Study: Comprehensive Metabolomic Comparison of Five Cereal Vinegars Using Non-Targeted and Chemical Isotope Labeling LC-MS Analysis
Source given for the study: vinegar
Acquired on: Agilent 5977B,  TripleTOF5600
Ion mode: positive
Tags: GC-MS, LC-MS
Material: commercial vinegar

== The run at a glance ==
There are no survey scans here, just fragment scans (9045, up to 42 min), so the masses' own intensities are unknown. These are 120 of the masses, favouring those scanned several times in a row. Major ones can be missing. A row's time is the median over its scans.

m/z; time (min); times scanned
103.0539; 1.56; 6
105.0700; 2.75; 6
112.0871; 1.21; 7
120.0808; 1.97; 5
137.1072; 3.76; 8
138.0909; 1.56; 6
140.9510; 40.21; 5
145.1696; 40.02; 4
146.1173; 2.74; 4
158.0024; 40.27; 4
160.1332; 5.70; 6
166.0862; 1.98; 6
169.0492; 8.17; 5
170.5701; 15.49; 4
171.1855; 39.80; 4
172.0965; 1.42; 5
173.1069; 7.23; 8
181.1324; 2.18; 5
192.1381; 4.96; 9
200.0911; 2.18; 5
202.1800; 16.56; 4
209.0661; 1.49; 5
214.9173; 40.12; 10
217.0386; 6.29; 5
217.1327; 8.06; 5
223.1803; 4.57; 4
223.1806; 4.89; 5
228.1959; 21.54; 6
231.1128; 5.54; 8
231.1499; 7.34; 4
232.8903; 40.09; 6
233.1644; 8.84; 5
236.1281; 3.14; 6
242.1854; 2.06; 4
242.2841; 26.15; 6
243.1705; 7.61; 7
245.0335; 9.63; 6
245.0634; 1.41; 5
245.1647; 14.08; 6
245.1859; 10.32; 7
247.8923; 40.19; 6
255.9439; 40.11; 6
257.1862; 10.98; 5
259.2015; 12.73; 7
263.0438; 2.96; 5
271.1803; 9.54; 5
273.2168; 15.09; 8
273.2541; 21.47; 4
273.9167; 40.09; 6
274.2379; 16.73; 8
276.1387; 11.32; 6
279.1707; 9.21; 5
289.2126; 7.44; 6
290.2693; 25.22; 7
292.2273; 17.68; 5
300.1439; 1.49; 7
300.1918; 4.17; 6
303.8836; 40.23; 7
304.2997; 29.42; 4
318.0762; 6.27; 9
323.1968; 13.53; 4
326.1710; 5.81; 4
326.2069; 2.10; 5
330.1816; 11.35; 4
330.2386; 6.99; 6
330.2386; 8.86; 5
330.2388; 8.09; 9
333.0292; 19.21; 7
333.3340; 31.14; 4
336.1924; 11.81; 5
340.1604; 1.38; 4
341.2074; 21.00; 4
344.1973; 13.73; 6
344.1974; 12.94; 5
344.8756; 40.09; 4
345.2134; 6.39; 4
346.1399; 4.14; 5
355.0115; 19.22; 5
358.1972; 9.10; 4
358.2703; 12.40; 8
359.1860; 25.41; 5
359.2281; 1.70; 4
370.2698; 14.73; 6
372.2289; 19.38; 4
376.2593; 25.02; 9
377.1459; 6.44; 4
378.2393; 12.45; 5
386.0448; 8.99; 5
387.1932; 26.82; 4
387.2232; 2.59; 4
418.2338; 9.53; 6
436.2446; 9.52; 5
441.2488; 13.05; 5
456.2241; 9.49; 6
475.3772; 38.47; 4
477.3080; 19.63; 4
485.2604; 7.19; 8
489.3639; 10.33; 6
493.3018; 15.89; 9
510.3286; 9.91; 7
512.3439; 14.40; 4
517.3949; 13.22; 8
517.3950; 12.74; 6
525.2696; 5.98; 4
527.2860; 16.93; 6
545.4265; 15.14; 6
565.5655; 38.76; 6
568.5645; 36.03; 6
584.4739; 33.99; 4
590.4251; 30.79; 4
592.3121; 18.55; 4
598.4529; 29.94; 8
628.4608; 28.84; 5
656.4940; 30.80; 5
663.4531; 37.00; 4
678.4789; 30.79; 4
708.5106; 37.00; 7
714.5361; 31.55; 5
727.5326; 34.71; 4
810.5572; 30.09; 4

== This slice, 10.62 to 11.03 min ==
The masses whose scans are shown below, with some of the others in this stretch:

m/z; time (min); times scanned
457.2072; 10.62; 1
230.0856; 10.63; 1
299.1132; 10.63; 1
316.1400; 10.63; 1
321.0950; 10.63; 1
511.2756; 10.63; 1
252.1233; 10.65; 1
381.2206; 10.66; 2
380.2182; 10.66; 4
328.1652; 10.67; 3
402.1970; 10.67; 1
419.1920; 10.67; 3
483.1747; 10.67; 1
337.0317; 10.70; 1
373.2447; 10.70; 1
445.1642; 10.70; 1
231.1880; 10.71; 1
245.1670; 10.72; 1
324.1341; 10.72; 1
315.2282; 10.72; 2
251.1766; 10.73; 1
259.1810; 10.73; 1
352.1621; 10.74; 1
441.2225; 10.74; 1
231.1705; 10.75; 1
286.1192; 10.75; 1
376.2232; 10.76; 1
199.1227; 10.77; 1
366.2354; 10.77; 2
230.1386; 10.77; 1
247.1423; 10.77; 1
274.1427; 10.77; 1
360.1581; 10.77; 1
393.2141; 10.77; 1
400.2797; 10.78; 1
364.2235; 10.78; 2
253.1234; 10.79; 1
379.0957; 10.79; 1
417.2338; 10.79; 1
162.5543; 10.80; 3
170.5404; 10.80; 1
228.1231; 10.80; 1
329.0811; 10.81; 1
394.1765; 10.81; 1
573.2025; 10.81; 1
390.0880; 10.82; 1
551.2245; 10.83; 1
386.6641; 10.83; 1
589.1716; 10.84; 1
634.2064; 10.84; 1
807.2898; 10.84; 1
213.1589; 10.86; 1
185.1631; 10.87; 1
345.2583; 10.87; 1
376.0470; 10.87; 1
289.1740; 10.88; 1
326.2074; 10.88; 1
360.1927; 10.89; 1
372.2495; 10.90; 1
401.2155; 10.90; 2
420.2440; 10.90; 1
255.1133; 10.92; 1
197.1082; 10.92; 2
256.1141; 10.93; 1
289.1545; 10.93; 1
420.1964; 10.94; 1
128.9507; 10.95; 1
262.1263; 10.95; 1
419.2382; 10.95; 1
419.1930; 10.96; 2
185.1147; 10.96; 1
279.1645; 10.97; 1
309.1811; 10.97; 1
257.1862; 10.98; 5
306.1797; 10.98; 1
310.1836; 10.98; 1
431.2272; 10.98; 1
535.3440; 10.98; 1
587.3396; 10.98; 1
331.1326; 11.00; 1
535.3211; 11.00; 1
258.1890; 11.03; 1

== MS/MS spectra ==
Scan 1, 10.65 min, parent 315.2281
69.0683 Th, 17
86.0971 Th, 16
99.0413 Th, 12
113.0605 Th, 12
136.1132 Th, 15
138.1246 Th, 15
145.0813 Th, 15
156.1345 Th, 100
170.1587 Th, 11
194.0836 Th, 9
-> Fragments with one fitting formula: 136.1132 C9H14N+, 113.0605 C6H9O2+, 86.0971 C5H12N+.

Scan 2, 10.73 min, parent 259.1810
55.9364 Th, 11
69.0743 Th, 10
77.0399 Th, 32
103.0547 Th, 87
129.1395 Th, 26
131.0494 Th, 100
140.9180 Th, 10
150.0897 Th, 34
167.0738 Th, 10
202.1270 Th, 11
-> Ion C16H23N2O+, likely [M+H]+ of C16H22N2O; structure open. Estimated probability 0.93.
Structure candidates for C16H22N2O [M+H]+, most likely first:
- CC1CN(C(=O)C=Cc2ccccc2)C(C)CN1C, p=0.35
- other, p=0.65
Peak formulas, by exact mass:
- m/z 131.0494 C9H7O+
- m/z 129.1395 C7H17N2+
- m/z 103.0547 C8H7+
- m/z 77.0399 C6H5+

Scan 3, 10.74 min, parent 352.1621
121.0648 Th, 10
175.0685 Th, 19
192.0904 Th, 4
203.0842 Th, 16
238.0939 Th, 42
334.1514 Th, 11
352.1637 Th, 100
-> Formula candidates: C13H27N3O6P+ 0.64. The first would be C13H26N3O6P as [M+H]+. If C13H27N3O6P+: fragment formulas: 334.1514 C13H25N3O5P+, 238.0939 C7H17N3O4P+, 203.0842 C9H16O3P+, 121.0648 C8H9O+. Losses from the precursor: H2O to 334.1514.

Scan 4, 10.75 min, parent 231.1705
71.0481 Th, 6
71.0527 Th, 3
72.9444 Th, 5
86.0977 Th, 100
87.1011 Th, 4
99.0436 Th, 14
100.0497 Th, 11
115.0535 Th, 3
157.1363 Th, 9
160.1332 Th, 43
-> Ion C11H23N2O3+, likely [M+H]+ of C11H22N2O3; structure open. Estimated probability 0.94.
Peak formulas, by exact mass:
- m/z 160.1332 C8H18NO2+ loss of C3H5NO
- m/z 99.0436 C5H7O2+
- m/z 86.0977 C5H12N+

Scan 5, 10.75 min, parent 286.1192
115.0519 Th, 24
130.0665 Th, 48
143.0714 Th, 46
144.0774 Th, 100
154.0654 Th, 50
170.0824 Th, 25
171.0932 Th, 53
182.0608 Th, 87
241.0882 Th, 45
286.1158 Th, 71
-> Formula candidates: C13H21NO4P+ 0.35. Fragments with one fitting formula: 143.0714 C7H11O3+, 130.0665 C9H8N+.

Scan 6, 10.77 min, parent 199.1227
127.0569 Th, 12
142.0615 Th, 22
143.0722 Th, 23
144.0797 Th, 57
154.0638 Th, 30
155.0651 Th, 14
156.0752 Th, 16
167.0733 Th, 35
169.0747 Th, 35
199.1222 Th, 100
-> Ion formula probably C13H15N2+. Another ion of the same compound would help confirm this.

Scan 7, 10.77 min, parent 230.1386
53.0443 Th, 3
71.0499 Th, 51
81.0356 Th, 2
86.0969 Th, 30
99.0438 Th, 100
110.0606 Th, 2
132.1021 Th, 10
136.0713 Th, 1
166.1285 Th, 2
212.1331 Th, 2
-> Ion C11H20NO4+, likely [M+H]+ of C11H19NO4; structure open. Estimated probability 0.99. Class: Carboxylic acids and derivatives.
Structure candidates for C11H19NO4 [M+H]+, most likely first:
- 4-methyl-2-(4-oxopentanoylamino)pentanoic acid, CC(=O)CCC(=O)NC(CC(C)C)C(=O)O, p=0.28
- other, p=0.72
Peak formulas, by exact mass:
- m/z 132.1021 C6H14NO2+ loss of C5H6O2
- m/z 99.0438 C5H7O2+
- m/z 86.0969 C5H12N+
- m/z 71.0499 C4H7O+

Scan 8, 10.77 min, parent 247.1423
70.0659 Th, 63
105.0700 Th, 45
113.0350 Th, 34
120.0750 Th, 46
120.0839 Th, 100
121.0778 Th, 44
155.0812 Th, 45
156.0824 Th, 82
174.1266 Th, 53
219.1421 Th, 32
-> Fragments with one fitting formula: 105.0700 C8H9+, 70.0659 C4H8N+.

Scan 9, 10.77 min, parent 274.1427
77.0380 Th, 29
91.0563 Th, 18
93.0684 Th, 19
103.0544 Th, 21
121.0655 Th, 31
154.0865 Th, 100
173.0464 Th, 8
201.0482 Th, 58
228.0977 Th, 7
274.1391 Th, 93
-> Fragments with one fitting formula: 121.0655 C8H9O+, 103.0544 C8H7+.

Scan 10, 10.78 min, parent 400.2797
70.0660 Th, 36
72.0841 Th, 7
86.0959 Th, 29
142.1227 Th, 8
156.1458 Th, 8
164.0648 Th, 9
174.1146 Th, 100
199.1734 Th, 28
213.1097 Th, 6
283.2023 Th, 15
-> Formula candidates: C20H38N3O5+ 0.14. Fragments with one fitting formula: 86.0959 C5H12N+, 70.0660 C4H8N+.

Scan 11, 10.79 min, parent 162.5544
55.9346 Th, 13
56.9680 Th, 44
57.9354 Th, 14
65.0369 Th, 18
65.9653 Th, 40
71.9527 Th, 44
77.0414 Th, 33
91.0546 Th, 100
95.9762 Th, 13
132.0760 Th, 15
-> Unknown.

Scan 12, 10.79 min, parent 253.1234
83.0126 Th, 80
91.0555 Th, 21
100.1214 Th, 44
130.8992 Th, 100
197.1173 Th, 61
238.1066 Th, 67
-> Fragments with one fitting formula: 91.0555 C7H7+, 83.0126 C4H3O2+.

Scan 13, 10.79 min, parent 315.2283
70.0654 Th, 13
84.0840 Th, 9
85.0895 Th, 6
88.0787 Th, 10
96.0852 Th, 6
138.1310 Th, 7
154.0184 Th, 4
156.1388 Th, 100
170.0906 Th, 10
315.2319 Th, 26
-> Formula candidates: C16H31N2O4+ 0.12. Fragments with one fitting formula: 70.0654 C4H8N+.

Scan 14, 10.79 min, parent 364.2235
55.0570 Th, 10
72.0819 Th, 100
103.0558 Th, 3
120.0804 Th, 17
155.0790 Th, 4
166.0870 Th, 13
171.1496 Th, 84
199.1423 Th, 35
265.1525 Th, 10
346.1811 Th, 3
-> Tentatively Val-Val-Phe, CC(C)C(N)C(=O)NC(C(=O)NC(Cc1ccccc1)C(=O)O)C(C)C or a related isomer (C19H29N3O4, [M+H]+). Estimated probability 0.59.
Peak formulas, by exact mass:
- m/z 171.1496 C9H19N2O+
- m/z 166.0870 C9H12NO2+
- m/z 120.0804 C8H10N+
- m/z 72.0819 C4H10N+

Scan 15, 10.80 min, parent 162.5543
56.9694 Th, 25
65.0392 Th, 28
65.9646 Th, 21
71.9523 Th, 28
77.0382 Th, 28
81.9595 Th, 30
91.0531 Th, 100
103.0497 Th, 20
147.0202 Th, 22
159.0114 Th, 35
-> No confident match or formula.

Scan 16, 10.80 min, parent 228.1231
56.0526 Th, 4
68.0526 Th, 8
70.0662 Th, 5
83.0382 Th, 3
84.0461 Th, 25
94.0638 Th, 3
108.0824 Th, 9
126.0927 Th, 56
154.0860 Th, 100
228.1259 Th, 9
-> Ion formula probably C11H18NO4+. The call may need more than this one scan. Estimated probability 0.51.
Peak formulas, by exact mass:
- m/z 228.1259 precursor
- m/z 154.0860 C8H12NO2+ loss of C3H6O2
- m/z 70.0662 C4H8N+

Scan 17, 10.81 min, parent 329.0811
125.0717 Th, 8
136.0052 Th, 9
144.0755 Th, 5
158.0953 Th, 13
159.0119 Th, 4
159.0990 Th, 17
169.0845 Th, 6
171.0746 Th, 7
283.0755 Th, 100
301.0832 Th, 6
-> Losses from the precursor: CH2O2 to 283.0755. Fragments with one fitting formula: 125.0717 C6H9N2O+.

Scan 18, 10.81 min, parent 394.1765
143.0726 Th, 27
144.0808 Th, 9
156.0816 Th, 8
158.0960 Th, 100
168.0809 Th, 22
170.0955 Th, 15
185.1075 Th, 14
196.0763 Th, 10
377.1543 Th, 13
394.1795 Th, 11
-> Ion C22H24N3O4+, likely [M+H]+ of C22H23N3O4; structure open. Estimated probability 0.95.
Structure candidates for C22H23N3O4 [M+H]+, most likely first:
- CC1NC(C(=O)NC(Cc2ccc(O)cc2)C(=O)O)Cc2c1[nH]c1ccccc21 (in silico), p=0.15
- other, p=0.85
Peak formulas, by exact mass:
- m/z 394.1795 precursor
- m/z 196.0763 C13H10NO+
- m/z 185.1075 C12H13N2+
- m/z 170.0955 C12H12N+
- m/z 168.0809 C12H10N+
- m/z 158.0960 C11H12N+
- m/z 156.0816 C11H10N+
- m/z 144.0808 C10H10N+
- m/z 143.0726 C10H9N+•

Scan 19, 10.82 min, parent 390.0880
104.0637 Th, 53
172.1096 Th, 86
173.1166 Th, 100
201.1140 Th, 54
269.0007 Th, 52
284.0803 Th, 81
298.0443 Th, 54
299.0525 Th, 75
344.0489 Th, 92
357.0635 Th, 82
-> Losses from the precursor: C2H6O to 344.0489.

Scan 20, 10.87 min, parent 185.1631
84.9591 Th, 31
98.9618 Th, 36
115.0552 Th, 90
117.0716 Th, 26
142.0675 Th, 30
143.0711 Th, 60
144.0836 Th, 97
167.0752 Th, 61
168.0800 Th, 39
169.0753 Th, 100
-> Unassigned.

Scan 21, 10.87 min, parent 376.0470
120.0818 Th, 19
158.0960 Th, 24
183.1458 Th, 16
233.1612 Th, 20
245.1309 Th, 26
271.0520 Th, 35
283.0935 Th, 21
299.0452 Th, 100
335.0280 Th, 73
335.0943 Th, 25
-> Fragments with one fitting formula: 120.0818 C8H10N+.

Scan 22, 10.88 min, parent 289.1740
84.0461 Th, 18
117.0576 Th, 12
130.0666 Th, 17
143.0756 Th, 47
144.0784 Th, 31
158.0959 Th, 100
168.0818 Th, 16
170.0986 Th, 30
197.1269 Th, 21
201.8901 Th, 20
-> Not annotated.

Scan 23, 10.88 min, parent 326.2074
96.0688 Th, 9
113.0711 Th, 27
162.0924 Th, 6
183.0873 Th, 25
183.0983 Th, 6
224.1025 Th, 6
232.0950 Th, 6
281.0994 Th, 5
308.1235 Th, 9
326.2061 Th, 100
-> Fragments with one fitting formula: 113.0711 C5H9N2O+.

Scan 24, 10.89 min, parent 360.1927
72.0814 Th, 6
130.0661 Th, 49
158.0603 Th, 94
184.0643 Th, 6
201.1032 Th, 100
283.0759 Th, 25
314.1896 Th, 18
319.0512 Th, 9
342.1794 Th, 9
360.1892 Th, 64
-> Formula candidates: C17H31NO5P+ 0.76. The first would be C17H30NO5P as [M+H]+. If C17H31NO5P+: peaks explained: 314.1896 C16H29NO3P+, 158.0603 C10H8NO+, 130.0661 C9H8N+, 72.0814 C4H10N+. Losses from the precursor: CH2O2 to 314.1896.

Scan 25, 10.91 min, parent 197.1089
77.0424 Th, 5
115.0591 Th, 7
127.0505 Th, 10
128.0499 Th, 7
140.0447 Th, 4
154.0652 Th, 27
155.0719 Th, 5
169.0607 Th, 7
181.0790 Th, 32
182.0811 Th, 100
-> Fragments with one fitting formula: 128.0499 C9H6N+.

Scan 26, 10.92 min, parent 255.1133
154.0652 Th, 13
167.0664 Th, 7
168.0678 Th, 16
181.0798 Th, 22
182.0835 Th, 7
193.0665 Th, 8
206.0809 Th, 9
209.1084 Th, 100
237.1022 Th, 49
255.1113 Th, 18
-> Ion C15H15N2O2+, likely [M+H]+ of C15H14N2O2; structure open. Estimated probability 0.97.
Structure candidates for C15H14N2O2 [M+H]+, most likely first:
- O=C(O)CCCc1nccc2c1[nH]c1ccccc12 (in silico), p=0.14
- CC(Cc1nccc2c1[nH]c1ccccc12)C(=O)O (in silico), p=0.04
- other, p=0.82
Peak formulas, by exact mass:
- m/z 255.1113 precursor
- m/z 237.1022 C15H13N2O+ loss of H2O
- m/z 209.1084 C14H13N2+ loss of CH2O2
- m/z 193.0665 C14H9O+ loss of CH6N2O
- m/z 168.0678 C11H8N2+•
- m/z 154.0652 C11H8N+

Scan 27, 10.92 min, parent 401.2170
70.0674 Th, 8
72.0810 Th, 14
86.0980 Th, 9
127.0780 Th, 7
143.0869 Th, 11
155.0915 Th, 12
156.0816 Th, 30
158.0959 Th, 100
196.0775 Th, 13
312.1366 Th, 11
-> Fragments with one fitting formula: 156.0816 C11H10N+, 143.0869 C11H11+, 72.0810 C4H10N+.

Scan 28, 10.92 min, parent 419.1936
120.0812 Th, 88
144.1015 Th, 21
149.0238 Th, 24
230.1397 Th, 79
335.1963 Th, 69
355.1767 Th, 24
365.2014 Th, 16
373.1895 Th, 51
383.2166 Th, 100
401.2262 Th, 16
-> Ion formula probably C20H27N4O6+. This scan alone may not settle the call. Estimated probability 0.64.
Peak formulas, by exact mass:
- m/z 373.1895 C19H25N4O4+ loss of CH2O2
- m/z 355.1767 C19H23N4O3+ loss of CH2O2 + H2O
- m/z 335.1963 C18H27N2O4+ loss of C2N2O2
- m/z 230.1397 C11H20NO4+
- m/z 149.0238 C8H5O3+
- m/z 144.1015 C7H14NO2+
- m/z 120.0812 C8H10N+

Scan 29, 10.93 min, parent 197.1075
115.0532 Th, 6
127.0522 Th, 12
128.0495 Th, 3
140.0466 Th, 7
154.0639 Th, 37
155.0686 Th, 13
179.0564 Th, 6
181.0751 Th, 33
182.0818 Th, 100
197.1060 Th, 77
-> Ion formula C13H13N2+; adduct and structure open. This scan alone may not settle the call.

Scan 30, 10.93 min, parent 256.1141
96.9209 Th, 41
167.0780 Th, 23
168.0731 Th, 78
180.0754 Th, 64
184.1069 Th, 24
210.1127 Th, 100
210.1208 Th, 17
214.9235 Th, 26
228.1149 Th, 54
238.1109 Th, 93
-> Ion formula probably C15H15N2O2+. What was isolated is the M+1 isotope of that ion.

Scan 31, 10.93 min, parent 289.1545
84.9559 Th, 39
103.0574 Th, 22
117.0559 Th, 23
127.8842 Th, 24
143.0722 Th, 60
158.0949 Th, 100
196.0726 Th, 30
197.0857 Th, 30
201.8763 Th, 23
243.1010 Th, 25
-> Ion C16H21N2O3+, likely [M+H]+ of C16H20N2O3; structure open. Estimated probability 0.73.
Peak formulas, by exact mass:
- m/z 243.1010 C15H15O3+ loss of CH6N2
- m/z 143.0722 C10H9N+•
- m/z 117.0559 C5H9O3+

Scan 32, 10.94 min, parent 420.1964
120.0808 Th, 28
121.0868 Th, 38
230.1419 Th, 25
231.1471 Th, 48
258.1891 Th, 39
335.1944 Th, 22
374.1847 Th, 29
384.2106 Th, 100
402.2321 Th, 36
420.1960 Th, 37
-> Ion formula probably C20H27N4O6+. What was isolated is the M+1 isotope of that ion.

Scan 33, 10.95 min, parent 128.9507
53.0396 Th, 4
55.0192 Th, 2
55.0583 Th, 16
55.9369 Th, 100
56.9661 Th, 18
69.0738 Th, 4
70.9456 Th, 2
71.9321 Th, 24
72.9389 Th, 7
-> Reads as inorganic or metal-containing ion. Estimated probability 0.80.

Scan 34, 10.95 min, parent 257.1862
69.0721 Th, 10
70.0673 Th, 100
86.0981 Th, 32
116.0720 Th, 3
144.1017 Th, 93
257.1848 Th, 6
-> Ion formula C13H25N2O3+; adduct and structure open. Much of the strong signal is not assigned to this ion.

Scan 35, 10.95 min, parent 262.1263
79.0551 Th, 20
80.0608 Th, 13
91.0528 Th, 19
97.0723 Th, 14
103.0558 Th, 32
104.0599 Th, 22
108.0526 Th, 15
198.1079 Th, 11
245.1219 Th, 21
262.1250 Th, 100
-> Fragments with one fitting formula: 79.0551 C6H7+.

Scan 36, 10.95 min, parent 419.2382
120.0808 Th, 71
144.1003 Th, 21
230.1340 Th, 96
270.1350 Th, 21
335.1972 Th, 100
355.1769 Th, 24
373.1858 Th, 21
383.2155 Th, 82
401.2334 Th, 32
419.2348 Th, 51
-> Fragments with one fitting formula: 120.0808 C8H10N+.

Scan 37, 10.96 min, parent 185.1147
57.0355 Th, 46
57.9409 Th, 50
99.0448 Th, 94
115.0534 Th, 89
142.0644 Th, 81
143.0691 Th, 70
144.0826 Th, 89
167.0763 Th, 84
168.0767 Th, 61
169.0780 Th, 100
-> Losses from the precursor: C3H6 to 143.0691.

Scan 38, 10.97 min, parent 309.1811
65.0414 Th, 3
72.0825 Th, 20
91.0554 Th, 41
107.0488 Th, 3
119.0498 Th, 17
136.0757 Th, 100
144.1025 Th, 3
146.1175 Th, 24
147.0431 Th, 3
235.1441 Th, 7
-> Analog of Tyrosyl-Valine (CC(C)C(NC(=O)C(N)Cc1ccc(O)cc1)C(=O)O); mass difference +28.0313, +C2H4. Likely C16H24N2O4, observed as [M+H]+. The formula is firmer than the structure.
Peak formulas, by exact mass:
- m/z 235.1441 C13H19N2O2+ loss of C3H6O2
- m/z 146.1175 C7H16NO2+
- m/z 144.1025 C7H14NO2+
- m/z 136.0757 C8H10NO+
- m/z 119.0498 C8H7O+
- m/z 91.0554 C7H7+

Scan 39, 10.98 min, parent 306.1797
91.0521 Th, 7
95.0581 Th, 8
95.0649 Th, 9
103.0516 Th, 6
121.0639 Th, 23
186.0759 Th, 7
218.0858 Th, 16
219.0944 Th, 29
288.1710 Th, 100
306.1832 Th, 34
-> Formula candidates: C16H24N3O3+ 0.45. Losses from the precursor: H2O to 288.1710.

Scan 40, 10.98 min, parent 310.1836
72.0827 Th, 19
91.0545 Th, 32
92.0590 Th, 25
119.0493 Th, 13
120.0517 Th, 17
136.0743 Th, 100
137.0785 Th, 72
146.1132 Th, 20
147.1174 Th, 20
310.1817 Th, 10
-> Ion C16H25N2O4+, likely [M+H]+ of C16H24N2O4; structure open. Estimated probability 0.87. Class: Carboxylic acids and derivatives. What was isolated is the M+1 isotope of that ion.

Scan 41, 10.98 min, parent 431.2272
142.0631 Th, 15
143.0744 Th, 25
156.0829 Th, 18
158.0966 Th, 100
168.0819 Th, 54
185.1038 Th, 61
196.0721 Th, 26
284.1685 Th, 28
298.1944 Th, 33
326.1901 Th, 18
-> Fragments with one fitting formula: 158.0966 C11H12N+.

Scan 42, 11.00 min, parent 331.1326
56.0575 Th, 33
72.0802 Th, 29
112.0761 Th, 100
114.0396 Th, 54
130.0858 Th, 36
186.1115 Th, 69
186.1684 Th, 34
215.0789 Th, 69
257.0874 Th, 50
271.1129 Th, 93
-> Losses from the precursor: C2H4O2 to 271.1129. Fragments with one fitting formula: 72.0802 C4H10N+.

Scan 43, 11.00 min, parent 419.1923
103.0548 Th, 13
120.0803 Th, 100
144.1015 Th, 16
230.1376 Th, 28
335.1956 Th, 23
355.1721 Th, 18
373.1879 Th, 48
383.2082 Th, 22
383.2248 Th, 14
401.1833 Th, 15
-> Ion formula probably C20H27N4O6+. Estimated probability 0.70.
Peak formulas, by exact mass:
- m/z 401.1833 C20H25N4O5+ loss of H2O
- m/z 373.1879 C19H25N4O4+ loss of CH2O2
- m/z 355.1721 C16H25N3O6+•
- m/z 335.1956 C18H27N2O4+ loss of C2N2O2
- m/z 144.1015 C7H14NO2+
- m/z 120.0803 C8H10N+
- m/z 103.0548 C8H7+

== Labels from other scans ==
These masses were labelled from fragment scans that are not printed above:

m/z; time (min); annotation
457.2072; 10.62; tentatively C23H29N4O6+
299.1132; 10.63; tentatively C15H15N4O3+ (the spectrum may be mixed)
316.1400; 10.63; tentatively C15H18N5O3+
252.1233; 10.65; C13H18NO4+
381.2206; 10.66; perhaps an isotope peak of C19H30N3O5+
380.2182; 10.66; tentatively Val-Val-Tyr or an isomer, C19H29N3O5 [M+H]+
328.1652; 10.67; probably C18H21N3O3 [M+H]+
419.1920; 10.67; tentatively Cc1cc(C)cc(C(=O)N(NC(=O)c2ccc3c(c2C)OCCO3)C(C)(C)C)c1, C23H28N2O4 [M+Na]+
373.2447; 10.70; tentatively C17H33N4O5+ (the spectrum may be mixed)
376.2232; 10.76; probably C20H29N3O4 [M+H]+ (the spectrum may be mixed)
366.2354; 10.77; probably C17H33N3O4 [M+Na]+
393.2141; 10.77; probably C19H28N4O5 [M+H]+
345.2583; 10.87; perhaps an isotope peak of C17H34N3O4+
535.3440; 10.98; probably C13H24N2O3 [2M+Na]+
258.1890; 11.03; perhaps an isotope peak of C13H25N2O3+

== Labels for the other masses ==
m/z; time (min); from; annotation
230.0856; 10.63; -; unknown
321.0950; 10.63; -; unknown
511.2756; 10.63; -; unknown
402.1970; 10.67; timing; probably [M+Na]+ of the molecule that gives 380.2182 (tentatively Val-Val-Tyr or an isomer)
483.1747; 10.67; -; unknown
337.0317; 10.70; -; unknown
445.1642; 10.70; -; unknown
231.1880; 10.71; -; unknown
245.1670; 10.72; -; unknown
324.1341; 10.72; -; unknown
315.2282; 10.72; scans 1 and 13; unknown
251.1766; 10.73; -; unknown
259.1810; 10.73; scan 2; probably C16H22N2O [M+H]+
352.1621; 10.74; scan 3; unknown
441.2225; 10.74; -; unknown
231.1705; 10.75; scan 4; probably C11H22N2O3 [M+H]+
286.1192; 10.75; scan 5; unknown
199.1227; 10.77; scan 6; tentatively C13H15N2+
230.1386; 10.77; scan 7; probably C11H19NO4 [M+H]+
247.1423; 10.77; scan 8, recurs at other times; unknown (perhaps background, or a peak's tail)
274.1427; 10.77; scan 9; unknown
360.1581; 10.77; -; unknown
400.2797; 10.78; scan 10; unknown
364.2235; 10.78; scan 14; tentatively Val-Val-Phe or an isomer, C19H29N3O4 [M+H]+
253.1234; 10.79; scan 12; unknown
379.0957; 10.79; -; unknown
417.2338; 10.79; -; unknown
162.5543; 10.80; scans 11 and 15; unknown
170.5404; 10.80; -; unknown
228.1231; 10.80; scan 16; tentatively C11H18NO4+
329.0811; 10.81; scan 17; unknown
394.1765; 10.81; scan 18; probably C22H23N3O4 [M+H]+
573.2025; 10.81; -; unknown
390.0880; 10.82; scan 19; unknown
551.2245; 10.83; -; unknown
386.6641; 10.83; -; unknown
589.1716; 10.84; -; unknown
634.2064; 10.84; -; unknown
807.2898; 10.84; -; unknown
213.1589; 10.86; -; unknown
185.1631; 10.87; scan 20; unknown
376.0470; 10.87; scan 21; unknown
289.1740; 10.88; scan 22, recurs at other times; unknown (perhaps background, or a peak's tail)
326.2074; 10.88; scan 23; unknown
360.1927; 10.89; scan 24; unknown
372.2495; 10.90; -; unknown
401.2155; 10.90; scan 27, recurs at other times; unknown (perhaps background, or a peak's tail)
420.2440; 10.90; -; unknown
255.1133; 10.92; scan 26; probably C15H14N2O2 [M+H]+
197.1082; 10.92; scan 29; probably C13H13N2+
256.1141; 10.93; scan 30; perhaps an isotope peak of C15H15N2O2+
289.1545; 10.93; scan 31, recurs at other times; probably C16H20N2O3 [M+H]+ (perhaps background, or a peak's tail)
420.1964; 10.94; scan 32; perhaps an isotope peak of C20H27N4O6+
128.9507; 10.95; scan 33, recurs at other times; probably an inorganic or metal-containing ion (perhaps background, or a peak's tail)
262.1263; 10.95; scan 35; unknown
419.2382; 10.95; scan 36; unknown
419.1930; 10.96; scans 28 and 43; tentatively C20H27N4O6+
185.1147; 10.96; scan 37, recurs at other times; unknown (perhaps background, or a peak's tail)
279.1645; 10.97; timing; probably [M+Na]+ of the molecule that gives 535.3440 (C13H24N2O3)
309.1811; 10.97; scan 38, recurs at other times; probably C16H24N2O4 [M+H]+ (perhaps background, or a peak's tail)
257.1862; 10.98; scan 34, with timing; probably [M+H]+ of the molecule that gives 535.3440 (C13H24N2O3)
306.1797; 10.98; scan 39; unknown
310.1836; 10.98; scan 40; perhaps an isotope peak of C16H25N2O4+
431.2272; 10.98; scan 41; unknown
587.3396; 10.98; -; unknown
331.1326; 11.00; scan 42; unknown
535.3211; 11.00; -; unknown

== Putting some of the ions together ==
- At 10.66 min, 2 masses probably come from one molecule, tentatively Val-Val-Tyr or an isomer (C19H29N3O5): 380.2182 [M+H]+ and 402.1970 [M+Na]+.
- At 10.98 min, 3 masses probably come from one molecule, C13H24N2O3: 535.3440 [2M+Na]+, 257.1862 [M+H]+ and 279.1645 [M+Na]+.